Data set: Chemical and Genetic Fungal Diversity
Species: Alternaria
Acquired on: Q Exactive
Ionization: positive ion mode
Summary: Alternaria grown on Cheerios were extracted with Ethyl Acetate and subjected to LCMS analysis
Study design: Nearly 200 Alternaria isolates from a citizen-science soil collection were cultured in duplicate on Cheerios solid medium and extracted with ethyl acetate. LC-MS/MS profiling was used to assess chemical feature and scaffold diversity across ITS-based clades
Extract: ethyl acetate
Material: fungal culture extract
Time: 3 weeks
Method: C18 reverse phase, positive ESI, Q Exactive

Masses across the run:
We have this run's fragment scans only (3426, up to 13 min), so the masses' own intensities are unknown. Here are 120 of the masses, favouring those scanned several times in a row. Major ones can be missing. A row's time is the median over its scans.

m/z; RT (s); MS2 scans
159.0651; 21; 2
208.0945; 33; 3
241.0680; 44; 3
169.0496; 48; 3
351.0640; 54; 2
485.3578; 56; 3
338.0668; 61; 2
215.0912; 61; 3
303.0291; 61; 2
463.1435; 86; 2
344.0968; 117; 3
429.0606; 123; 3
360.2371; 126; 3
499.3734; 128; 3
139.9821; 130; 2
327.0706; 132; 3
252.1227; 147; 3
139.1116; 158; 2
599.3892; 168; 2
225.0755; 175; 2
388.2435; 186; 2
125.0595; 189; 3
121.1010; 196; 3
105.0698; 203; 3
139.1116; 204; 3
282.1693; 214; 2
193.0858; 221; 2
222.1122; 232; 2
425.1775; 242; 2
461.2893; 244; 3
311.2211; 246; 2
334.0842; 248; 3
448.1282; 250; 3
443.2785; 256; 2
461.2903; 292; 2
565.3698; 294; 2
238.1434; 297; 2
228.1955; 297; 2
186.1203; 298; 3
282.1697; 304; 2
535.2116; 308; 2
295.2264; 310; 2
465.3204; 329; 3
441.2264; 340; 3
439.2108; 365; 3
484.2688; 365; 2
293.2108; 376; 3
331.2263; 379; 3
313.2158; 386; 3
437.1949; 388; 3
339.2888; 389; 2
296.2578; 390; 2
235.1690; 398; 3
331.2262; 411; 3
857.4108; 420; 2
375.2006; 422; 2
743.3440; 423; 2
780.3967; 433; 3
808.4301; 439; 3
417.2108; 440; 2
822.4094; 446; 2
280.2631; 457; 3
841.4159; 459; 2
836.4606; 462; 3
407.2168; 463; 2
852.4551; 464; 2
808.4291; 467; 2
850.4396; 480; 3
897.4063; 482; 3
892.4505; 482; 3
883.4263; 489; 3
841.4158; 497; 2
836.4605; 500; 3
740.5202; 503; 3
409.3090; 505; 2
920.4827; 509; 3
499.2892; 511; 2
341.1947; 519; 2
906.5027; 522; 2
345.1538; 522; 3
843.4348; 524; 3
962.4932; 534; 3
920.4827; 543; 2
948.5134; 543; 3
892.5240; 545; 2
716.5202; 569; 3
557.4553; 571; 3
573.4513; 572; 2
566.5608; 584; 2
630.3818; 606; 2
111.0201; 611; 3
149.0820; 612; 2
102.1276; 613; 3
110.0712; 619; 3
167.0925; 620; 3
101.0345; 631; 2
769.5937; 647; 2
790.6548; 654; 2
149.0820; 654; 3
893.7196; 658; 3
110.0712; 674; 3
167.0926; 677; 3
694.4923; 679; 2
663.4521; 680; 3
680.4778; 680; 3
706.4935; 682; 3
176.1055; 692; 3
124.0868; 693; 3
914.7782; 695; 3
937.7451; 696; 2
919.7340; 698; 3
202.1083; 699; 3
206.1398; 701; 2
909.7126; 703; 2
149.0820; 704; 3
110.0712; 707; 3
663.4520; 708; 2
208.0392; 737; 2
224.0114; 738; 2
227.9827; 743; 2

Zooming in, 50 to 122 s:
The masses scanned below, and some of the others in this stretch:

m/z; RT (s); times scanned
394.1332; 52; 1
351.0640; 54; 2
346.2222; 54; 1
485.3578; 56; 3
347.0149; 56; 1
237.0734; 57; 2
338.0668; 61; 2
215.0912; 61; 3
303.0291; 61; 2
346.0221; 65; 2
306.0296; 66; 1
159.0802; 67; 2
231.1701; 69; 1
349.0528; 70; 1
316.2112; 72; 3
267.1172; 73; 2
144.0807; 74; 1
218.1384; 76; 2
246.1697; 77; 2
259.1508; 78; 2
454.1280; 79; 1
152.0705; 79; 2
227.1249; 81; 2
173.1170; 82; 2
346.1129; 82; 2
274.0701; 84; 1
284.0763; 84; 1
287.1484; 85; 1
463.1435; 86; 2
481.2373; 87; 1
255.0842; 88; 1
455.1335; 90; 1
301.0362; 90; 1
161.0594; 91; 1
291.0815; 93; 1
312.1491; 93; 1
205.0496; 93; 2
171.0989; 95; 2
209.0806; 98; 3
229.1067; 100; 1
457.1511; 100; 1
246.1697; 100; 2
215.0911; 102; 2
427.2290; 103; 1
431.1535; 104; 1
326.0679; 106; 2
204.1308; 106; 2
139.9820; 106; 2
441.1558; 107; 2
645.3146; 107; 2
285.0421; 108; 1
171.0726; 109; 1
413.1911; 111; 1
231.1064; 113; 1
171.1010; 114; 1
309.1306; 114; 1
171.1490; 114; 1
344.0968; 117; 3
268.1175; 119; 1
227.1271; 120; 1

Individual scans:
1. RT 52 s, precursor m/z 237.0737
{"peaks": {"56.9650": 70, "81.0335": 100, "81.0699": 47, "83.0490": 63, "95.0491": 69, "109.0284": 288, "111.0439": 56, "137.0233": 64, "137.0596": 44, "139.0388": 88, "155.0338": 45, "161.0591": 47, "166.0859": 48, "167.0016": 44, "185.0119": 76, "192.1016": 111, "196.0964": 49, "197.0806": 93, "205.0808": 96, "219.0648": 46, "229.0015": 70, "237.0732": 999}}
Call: Best ion formula, uncertain: C10H14NaO5+. A better scan would help confirm this.
Assigned peaks: 81.0335 = C5H5O+; 81.0699 = C6H9+; 83.0490 = C5H7O+; 95.0491 = C6H7O+; 109.0284 = C6H5O2+; 111.0439 = C6H7O2+; 137.0233 = C7H5O3+; 137.0596 = C8H9O2+; 139.0388 = C7H7O3+ loss of C3H7NaO2; 155.0338 = C7H7O4+ loss of C3H7NaO; 161.0591 = C10H9O2+; 197.0806 = C10H13O4+ loss of HNaO; 237.0732 = C10H14NaO5+ precursor

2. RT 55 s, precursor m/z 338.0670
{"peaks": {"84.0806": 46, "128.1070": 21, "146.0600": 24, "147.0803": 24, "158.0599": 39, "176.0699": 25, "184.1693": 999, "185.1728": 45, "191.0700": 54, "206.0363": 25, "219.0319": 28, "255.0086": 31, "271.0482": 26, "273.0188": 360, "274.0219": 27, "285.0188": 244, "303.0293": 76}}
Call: Ion C12H18Cl2N3O4+, likely [M+NH4]+ of C12H14Cl2N2O4; structure open. Some main peaks are unassigned, so the spectrum may be mixed.

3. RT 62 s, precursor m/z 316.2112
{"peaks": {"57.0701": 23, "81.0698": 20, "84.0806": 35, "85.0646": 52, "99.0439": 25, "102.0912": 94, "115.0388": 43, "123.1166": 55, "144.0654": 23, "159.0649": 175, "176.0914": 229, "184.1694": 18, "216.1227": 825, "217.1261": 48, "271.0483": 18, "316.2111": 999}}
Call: [M+H]+ of C16H29NO5; best candidate, uncertain: COC(=O)CCC(=O)OCCN1C(C)(C)CC(O)CC1(C)C.
Structure candidates for C16H29NO5 [M+H]+, most likely first: COC(=O)CCC(=O)OCCN1C(C)(C)CC(O)CC1(C)C 66%; C=C(CC(=O)OC)OOCCN1C(C)(C)CC(O)CC1(C)C 6%; COC(=O)CCC(=O)OCCN1C(C)(C)CCC(O)C1(C)C 3%; something else 25%
Assigned peaks: 84.0806 = C5H10N+; 85.0646 = C5H9O+; 102.0912 = C5H12NO+; 115.0388 = C5H7O3+; 123.1166 = C9H15+; 159.0649 = C7H11O4+; 176.0914 = C7H14NO4+; 216.1227 = C10H18NO4+; 316.2111 = C16H30NO5+ precursor

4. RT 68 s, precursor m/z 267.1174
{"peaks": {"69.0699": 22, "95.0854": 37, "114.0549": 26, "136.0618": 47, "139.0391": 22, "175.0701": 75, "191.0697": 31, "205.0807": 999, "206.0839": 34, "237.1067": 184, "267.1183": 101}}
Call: Ion C8H16N6NaO3+, likely [M+Na]+ of C8H16N6O3; structure open.
Structure candidates for C8H16N6O3 [M+Na]+, most likely first: COCN(COC)c1nc(N)nc(NCO)n1 47%; COCNc1nc(NCO)nc(NCOC)n1 10%; COCNc1nc(N)nc(N(CO)COC)n1 5%; something else 38%
Assigned peaks: 136.0618 = C5H6N5+; 205.0807 = C6H10N6NaO+ loss of C2H6O2; 237.1067 = C7H14N6NaO2+ loss of CH2O; 267.1183 = C8H16N6NaO3+ precursor

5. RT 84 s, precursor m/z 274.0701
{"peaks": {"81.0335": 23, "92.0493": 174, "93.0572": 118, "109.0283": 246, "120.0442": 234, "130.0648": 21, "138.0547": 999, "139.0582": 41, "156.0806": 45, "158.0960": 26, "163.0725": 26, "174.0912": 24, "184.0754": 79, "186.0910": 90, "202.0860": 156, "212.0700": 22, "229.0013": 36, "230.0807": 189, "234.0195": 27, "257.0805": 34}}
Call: Best ion formula, uncertain: C14H12NO5+.
Assigned peaks: 92.0493 = C6H6N+; 93.0572 = C6H7N+•; 109.0283 = C6H5O2+; 120.0442 = C7H6NO+; 138.0547 = C7H8NO2+; 156.0806 = C11H10N+; 184.0754 = C12H10NO+ loss of C2H2O4; 186.0910 = C12H12NO+ loss of C2O4; 202.0860 = C12H12NO2+ loss of C2O3; 230.0807 = C13H12NO3+ loss of CO2

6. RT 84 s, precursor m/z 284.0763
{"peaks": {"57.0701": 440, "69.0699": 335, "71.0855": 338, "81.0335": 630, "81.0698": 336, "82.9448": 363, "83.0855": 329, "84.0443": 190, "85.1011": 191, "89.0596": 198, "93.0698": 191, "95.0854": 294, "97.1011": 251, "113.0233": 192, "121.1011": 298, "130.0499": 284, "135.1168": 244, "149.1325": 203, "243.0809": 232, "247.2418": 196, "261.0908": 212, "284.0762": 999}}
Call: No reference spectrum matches. No formula scored well. Low-mass fragments fit 130.0499 C5H8NO3+, 113.0233 C5H5O3+, 95.0854 C7H11+, 93.0698 C7H9+, 89.0596 C4H9O2+, 84.0443 C4H6NO+, 83.0855 C6H11+, 81.0698 C6H9+, 81.0335 C5H5O+, 71.0855 C5H11+, 69.0699 C5H9+, 57.0701 C4H9+. Possible markers: 89.0596 (polyethylene glycol unit), 84.0443 (glutamate or glutamine fragment).

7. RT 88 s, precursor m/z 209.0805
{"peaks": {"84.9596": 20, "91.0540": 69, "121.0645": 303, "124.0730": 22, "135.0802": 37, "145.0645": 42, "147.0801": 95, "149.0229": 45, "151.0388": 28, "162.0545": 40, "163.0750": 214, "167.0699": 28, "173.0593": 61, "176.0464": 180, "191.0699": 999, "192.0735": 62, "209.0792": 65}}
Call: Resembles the [M+H]+ spectrum of Citrinin (CC1=c2c(C)c(O)c(C(=O)O)c(O)c2=COC1C, m/z 251.0914); the precursor differs by -C2H2O. 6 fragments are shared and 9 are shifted. That gives C11H12O4 ([M+H]+). Treat the relationship as a lead only.
Assigned peaks: 121.0645 = C8H9O+ loss of C3H4O3; 135.0802 = C9H11O+ loss of C2H2O3; 145.0645 = C10H9O+ loss of CH2O2 + H2O; 147.0801 = C10H11O+ loss of CH2O3; 163.0750 = C10H11O2+ loss of CH2O2; 167.0699 = C9H11O3+ loss of C2H2O; 173.0593 = C11H9O2+ loss of 2 H2O; 176.0464 = C10H8O3+•; 191.0699 = C11H11O3+ loss of H2O; 209.0792 = C11H13O4+ precursor

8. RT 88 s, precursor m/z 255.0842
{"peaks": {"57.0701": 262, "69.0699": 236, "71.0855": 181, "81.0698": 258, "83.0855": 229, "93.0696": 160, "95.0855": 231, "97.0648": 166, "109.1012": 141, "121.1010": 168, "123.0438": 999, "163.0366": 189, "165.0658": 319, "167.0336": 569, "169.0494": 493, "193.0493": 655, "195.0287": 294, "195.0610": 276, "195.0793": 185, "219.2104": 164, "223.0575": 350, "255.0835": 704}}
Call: Best ion formula, uncertain: C10H16NaO6+. Another ion of the same compound would help confirm this.
Assigned peaks: 57.0701 = C4H9+; 69.0699 = C5H9+; 71.0855 = C5H11+; 81.0698 = C6H9+; 83.0855 = C6H11+; 93.0696 = C7H9+; 95.0855 = C7H11+; 97.0648 = C6H9O+; 109.1012 = C8H13+; 123.0438 = C7H7O2+; 163.0366 = C7H8NaO3+ loss of C3H8O3; 167.0336 = C8H7O4+; 169.0494 = C8H9O4+; 223.0575 = C9H12NaO5+ loss of CH4O; 255.0835 = C10H16NaO6+ precursor

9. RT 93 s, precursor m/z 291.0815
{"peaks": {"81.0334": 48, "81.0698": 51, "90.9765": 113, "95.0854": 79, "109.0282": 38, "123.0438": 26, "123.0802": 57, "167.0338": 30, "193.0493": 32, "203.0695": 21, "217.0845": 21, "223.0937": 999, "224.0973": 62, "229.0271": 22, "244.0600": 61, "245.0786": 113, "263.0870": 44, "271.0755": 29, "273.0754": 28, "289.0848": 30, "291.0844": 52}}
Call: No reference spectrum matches. No formula scored well. Low-mass fragments fit 123.0802 C8H11O+, 95.0854 C7H11+, 81.0698 C6H9+.

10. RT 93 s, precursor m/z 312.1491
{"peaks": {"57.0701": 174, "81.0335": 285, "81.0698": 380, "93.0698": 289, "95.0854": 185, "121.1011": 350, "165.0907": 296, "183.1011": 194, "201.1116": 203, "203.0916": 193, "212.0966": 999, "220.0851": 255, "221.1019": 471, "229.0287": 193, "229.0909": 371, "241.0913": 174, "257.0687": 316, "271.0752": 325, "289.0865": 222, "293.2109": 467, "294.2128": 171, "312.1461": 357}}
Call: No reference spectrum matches. No formula scored well. Low-mass fragments fit 121.1011 C9H13+, 95.0854 C7H11+, 93.0698 C7H9+, 81.0698 C6H9+, 81.0335 C5H5O+, 57.0701 C4H9+.

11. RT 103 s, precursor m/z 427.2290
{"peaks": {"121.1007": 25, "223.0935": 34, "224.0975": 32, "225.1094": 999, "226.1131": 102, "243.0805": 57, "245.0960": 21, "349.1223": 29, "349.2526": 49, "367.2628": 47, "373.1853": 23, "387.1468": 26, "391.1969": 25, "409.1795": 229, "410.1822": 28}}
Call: Best ion formula, uncertain: C20H36NaO8+.
Assigned peaks: 225.1094 = C10H18NaO4+

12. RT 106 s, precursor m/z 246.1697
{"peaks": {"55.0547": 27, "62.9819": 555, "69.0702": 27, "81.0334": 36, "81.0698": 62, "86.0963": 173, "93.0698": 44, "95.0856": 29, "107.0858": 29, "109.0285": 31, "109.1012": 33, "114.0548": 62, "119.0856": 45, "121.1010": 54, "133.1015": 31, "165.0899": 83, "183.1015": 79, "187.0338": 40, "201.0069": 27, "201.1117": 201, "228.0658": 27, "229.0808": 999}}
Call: Ion C12H24NO4+, likely [M+NH4]+ of C12H20O4; structure open. Some main peaks are unassigned, so the spectrum may be mixed.

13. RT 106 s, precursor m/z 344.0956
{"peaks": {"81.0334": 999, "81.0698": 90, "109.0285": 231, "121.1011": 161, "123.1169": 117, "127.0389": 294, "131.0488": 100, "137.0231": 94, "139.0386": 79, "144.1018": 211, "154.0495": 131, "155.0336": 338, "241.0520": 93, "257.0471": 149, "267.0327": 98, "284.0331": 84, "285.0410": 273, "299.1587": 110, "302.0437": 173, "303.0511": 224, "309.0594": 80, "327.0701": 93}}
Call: Best ion formula, uncertain: C14H18NO9+. A better scan would help confirm this.
Assigned peaks: 81.0334 = C5H5O+; 81.0698 = C6H9+; 109.0285 = C6H5O2+; 121.1011 = C9H13+; 123.1169 = C9H15+; 127.0389 = C6H7O3+; 131.0488 = C9H7O+; 137.0231 = C7H5O3+; 139.0386 = C7H7O3+; 154.0495 = C7H8NO3+; 155.0336 = C7H7O4+; 309.0594 = C14H13O8+ loss of H2O + NH3; 327.0701 = C14H15O9+ loss of NH3

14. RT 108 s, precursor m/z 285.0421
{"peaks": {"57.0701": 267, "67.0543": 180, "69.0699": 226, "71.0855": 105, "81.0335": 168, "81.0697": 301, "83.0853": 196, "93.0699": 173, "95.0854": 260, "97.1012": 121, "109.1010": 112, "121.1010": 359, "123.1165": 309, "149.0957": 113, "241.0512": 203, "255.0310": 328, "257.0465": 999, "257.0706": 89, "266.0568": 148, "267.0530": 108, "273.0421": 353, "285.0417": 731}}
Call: Probably not a sample metabolite as such: iron adduct ion, FeC11H17O5+.

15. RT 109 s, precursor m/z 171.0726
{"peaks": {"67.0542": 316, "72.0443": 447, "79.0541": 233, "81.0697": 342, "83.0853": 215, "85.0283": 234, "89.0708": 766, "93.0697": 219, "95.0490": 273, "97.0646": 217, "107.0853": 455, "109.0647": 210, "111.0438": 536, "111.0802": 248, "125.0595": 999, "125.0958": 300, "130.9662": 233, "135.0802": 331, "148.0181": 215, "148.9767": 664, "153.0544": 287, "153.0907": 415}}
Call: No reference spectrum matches. No formula scored well. Low-mass fragments fit 125.0958 C8H13O+, 111.0802 C7H11O+, 109.0647 C7H9O+, 107.0853 C8H11+, 97.0646 C6H9O+, 95.0490 C6H7O+, 93.0697 C7H9+, 89.0708 C3H9N2O+, 72.0443 C3H6NO+.

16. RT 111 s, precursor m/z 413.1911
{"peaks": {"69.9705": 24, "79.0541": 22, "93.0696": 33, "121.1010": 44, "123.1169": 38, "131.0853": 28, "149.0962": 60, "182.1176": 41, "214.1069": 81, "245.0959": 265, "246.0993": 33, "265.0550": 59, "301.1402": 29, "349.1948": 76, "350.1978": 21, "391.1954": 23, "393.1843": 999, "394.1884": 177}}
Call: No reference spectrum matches. No formula scored well. Precursor loses HF to 393.1843. Low-mass fragments fit 149.0962 C10H13O+.

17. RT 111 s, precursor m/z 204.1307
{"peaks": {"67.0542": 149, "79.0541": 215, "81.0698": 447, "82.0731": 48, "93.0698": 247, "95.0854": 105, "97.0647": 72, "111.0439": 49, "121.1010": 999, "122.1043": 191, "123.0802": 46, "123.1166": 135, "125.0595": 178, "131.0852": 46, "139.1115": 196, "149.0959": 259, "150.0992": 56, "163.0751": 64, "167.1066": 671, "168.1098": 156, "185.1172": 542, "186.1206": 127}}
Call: Ion C10H19O4+, likely [M+H]+ of C10H18O4; structure open. What was isolated is the M+1 isotope of that ion.

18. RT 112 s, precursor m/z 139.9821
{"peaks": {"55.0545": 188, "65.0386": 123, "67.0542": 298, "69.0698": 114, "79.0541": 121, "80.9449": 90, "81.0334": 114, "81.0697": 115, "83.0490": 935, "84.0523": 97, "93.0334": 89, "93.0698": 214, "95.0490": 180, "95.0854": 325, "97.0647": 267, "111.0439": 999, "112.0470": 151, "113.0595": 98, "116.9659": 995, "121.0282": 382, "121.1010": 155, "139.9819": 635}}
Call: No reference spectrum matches. No formula scored well.

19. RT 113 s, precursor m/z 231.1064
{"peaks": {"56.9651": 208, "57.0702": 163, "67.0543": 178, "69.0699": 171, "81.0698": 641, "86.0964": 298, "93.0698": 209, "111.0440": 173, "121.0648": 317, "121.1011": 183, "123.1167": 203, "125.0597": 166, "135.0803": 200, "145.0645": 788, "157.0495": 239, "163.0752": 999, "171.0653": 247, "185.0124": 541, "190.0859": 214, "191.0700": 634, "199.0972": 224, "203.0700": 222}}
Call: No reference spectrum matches. No formula scored well. Low-mass fragments fit 125.0597 C7H9O2+, 123.1167 C9H15+, 121.1011 C9H13+, 111.0440 C6H7O2+, 93.0698 C7H9+, 81.0698 C6H9+, 69.0699 C5H9+, 67.0543 C5H7+, 57.0702 C4H9+.

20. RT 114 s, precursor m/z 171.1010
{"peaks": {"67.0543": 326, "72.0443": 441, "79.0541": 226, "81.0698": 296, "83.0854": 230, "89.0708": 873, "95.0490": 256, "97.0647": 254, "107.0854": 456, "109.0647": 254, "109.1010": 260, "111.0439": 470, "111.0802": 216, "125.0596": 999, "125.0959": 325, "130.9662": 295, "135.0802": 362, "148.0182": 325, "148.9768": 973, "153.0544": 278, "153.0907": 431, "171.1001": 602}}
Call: Ion C9H15O3+, likely [M+H]+ of C9H14O3; structure open.
Assigned peaks: 67.0543 = C5H7+; 79.0541 = C6H7+ loss of C3H8O3; 81.0698 = C6H9+ loss of C3H6O3; 83.0854 = C6H11+ loss of C3H4O3; 95.0490 = C6H7O+ loss of C3H8O2; 97.0647 = C6H9O+ loss of C3H6O2; 107.0854 = C8H11+ loss of CH2O2 + H2O; 109.0647 = C7H9O+ loss of C2H6O2; 109.1010 = C8H13+ loss of CH2O3; 111.0439 = C6H7O2+ loss of C3H8O; 111.0802 = C7H11O+ loss of C2H4O2; 125.0596 = C7H9O2+ loss of C2H6O; 125.0959 = C8H13O+ loss of CH2O2; 135.0802 = C9H11O+ loss of 2 H2O; 153.0907 = C9H13O2+ loss of H2O; 171.1001 = C9H15O3+ precursor

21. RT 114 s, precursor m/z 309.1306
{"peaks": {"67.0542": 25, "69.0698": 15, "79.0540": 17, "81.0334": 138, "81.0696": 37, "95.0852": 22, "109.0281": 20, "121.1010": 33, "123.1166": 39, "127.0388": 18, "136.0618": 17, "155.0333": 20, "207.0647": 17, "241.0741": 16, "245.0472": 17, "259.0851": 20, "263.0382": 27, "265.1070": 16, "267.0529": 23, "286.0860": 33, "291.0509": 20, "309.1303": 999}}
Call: Ion C14H22NaO6+, likely [M+Na]+ of C14H22O6; structure open. A better scan would help confirm this.
Assigned peaks: 67.0542 = C5H7+; 69.0698 = C5H9+; 79.0540 = C6H7+; 81.0334 = C5H5O+; 81.0696 = C6H9+; 95.0852 = C7H11+; 109.0281 = C6H5O2+; 121.1010 = C9H13+; 123.1166 = C9H15+; 127.0388 = C6H7O3+; 155.0333 = C7H7O4+; 207.0647 = C11H11O4+; 309.1303 = C14H22NaO6+ precursor

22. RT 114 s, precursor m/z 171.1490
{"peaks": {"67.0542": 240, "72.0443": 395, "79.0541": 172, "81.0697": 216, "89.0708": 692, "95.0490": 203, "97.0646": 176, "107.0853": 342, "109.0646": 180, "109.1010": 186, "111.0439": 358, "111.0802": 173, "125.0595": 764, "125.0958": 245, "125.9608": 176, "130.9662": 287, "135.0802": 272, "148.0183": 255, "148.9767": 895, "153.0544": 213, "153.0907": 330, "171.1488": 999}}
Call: Best ion formula, uncertain: C9H19N2O+.

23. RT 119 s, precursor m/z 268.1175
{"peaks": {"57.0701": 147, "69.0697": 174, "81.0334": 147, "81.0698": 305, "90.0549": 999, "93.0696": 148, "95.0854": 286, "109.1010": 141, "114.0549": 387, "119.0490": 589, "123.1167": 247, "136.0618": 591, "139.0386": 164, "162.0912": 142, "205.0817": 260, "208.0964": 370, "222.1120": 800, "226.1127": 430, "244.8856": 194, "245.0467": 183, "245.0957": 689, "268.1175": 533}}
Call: Ion C13H18NO5+, likely [M+H]+ of C13H17NO5; structure open. Class: Carboxylic acids and derivatives.
Assigned peaks: 57.0701 = C4H9+; 69.0697 = C5H9+; 81.0334 = C5H5O+; 81.0698 = C6H9+; 90.0549 = C3H8NO2+; 93.0696 = C7H9+; 95.0854 = C7H11+; 109.1010 = C8H13+; 114.0549 = C5H8NO2+; 119.0490 = C8H7O+; 123.1167 = C9H15+; 139.0386 = C7H7O3+; 162.0912 = C10H12NO+; 208.0964 = C11H14NO3+ loss of C2H4O2; 222.1120 = C12H16NO3+ loss of CH2O2; 268.1175 = C13H18NO5+ precursor

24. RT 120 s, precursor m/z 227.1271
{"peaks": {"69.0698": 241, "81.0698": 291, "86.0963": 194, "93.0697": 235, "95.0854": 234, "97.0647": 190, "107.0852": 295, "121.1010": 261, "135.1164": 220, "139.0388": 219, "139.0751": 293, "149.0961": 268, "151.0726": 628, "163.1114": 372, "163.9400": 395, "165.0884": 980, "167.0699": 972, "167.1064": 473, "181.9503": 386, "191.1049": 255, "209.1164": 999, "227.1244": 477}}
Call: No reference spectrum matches. No formula scored well. Precursor loses H2O to 209.1164, C2H4O2 to 167.1064, CH2O2 + H2O to 163.1114, C6H10O4 to 81.0698. Low-mass fragments fit 163.1114 C11H15O+, 149.0961 C10H13O+, 139.0388 C7H7O3+, 135.1164 C10H15+, 121.1010 C9H13+, 107.0852 C8H11+, 97.0647 C6H9O+, 95.0854 C7H11+, 93.0697 C7H9+, 86.0963 C5H12N+, 81.0698 C6H9+, 69.0698 C5H9+. Possible markers: 86.0963 (leucine or isoleucine immonium).

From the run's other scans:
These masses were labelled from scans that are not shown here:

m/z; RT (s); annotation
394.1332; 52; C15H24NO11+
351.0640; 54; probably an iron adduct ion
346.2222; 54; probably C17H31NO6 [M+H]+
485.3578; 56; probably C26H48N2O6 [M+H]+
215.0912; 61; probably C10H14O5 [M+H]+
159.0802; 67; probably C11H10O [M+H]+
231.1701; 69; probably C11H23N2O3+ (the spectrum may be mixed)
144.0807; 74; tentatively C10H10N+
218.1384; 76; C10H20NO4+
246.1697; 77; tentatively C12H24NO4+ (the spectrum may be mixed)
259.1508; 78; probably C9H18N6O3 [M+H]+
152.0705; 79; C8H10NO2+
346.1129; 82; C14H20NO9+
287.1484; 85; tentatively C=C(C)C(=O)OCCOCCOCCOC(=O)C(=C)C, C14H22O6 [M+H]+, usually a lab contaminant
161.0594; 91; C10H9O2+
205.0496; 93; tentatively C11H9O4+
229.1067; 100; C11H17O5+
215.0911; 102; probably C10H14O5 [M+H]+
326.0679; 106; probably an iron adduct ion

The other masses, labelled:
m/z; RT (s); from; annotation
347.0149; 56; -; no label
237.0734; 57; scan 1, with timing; probably [M+Na]+ of the molecule that gives 215.0912 (C10H14O5)
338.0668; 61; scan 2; probably C12H14Cl2N2O4 [M+NH4]+ (the spectrum may be mixed)
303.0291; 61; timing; probably [M+H-H2O]+ of the molecule that gives 338.0668 (C12H14Cl2N2O4)
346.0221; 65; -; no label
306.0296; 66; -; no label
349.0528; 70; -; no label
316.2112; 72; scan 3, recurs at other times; tentatively COC(=O)CCC(=O)OCCN1C(C)(C)CC(O)CC1(C)C, C16H29NO5 [M+H]+, usually a lab contaminant (perhaps background, or a peak's tail)
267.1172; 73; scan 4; probably C8H16N6O3 [M+Na]+
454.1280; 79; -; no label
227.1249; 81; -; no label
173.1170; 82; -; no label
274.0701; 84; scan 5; tentatively C14H12NO5+
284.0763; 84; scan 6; no label
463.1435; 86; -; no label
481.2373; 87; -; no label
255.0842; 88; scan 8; tentatively C10H16NaO6+
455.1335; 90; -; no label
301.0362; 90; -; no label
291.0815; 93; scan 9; no label
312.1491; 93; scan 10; no label
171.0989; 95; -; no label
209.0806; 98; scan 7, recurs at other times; probably C11H12O4 [M+H]+ (perhaps background, or a peak's tail)
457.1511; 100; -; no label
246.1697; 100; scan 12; probably C12H20O4 [M+NH4]+ (the spectrum may be mixed)
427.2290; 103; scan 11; tentatively C20H36NaO8+
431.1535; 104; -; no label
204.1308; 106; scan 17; perhaps an isotope peak of C10H19O4+
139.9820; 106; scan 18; no label
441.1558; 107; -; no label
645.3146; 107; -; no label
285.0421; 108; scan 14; probably an iron adduct ion
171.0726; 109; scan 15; no label
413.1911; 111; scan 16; no label
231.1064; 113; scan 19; no label
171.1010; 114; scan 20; probably C9H14O3 [M+H]+
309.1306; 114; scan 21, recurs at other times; probably C14H22O6 [M+Na]+ (perhaps background, or a peak's tail)
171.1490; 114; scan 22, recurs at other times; tentatively C9H19N2O+ (perhaps background, or a peak's tail)
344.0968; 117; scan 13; tentatively C14H18NO9+
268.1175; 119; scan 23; probably C13H17NO5 [M+H]+
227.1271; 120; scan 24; no label

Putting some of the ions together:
- At 61 s, 2 masses probably come from one molecule, C12H14Cl2N2O4: 338.0668 [M+NH4]+ and 303.0291 [M+H-H2O]+.
- At 61 s, 2 masses probably come from one molecule, C10H14O5: 215.0912 [M+H]+ and 237.0734 [M+Na]+.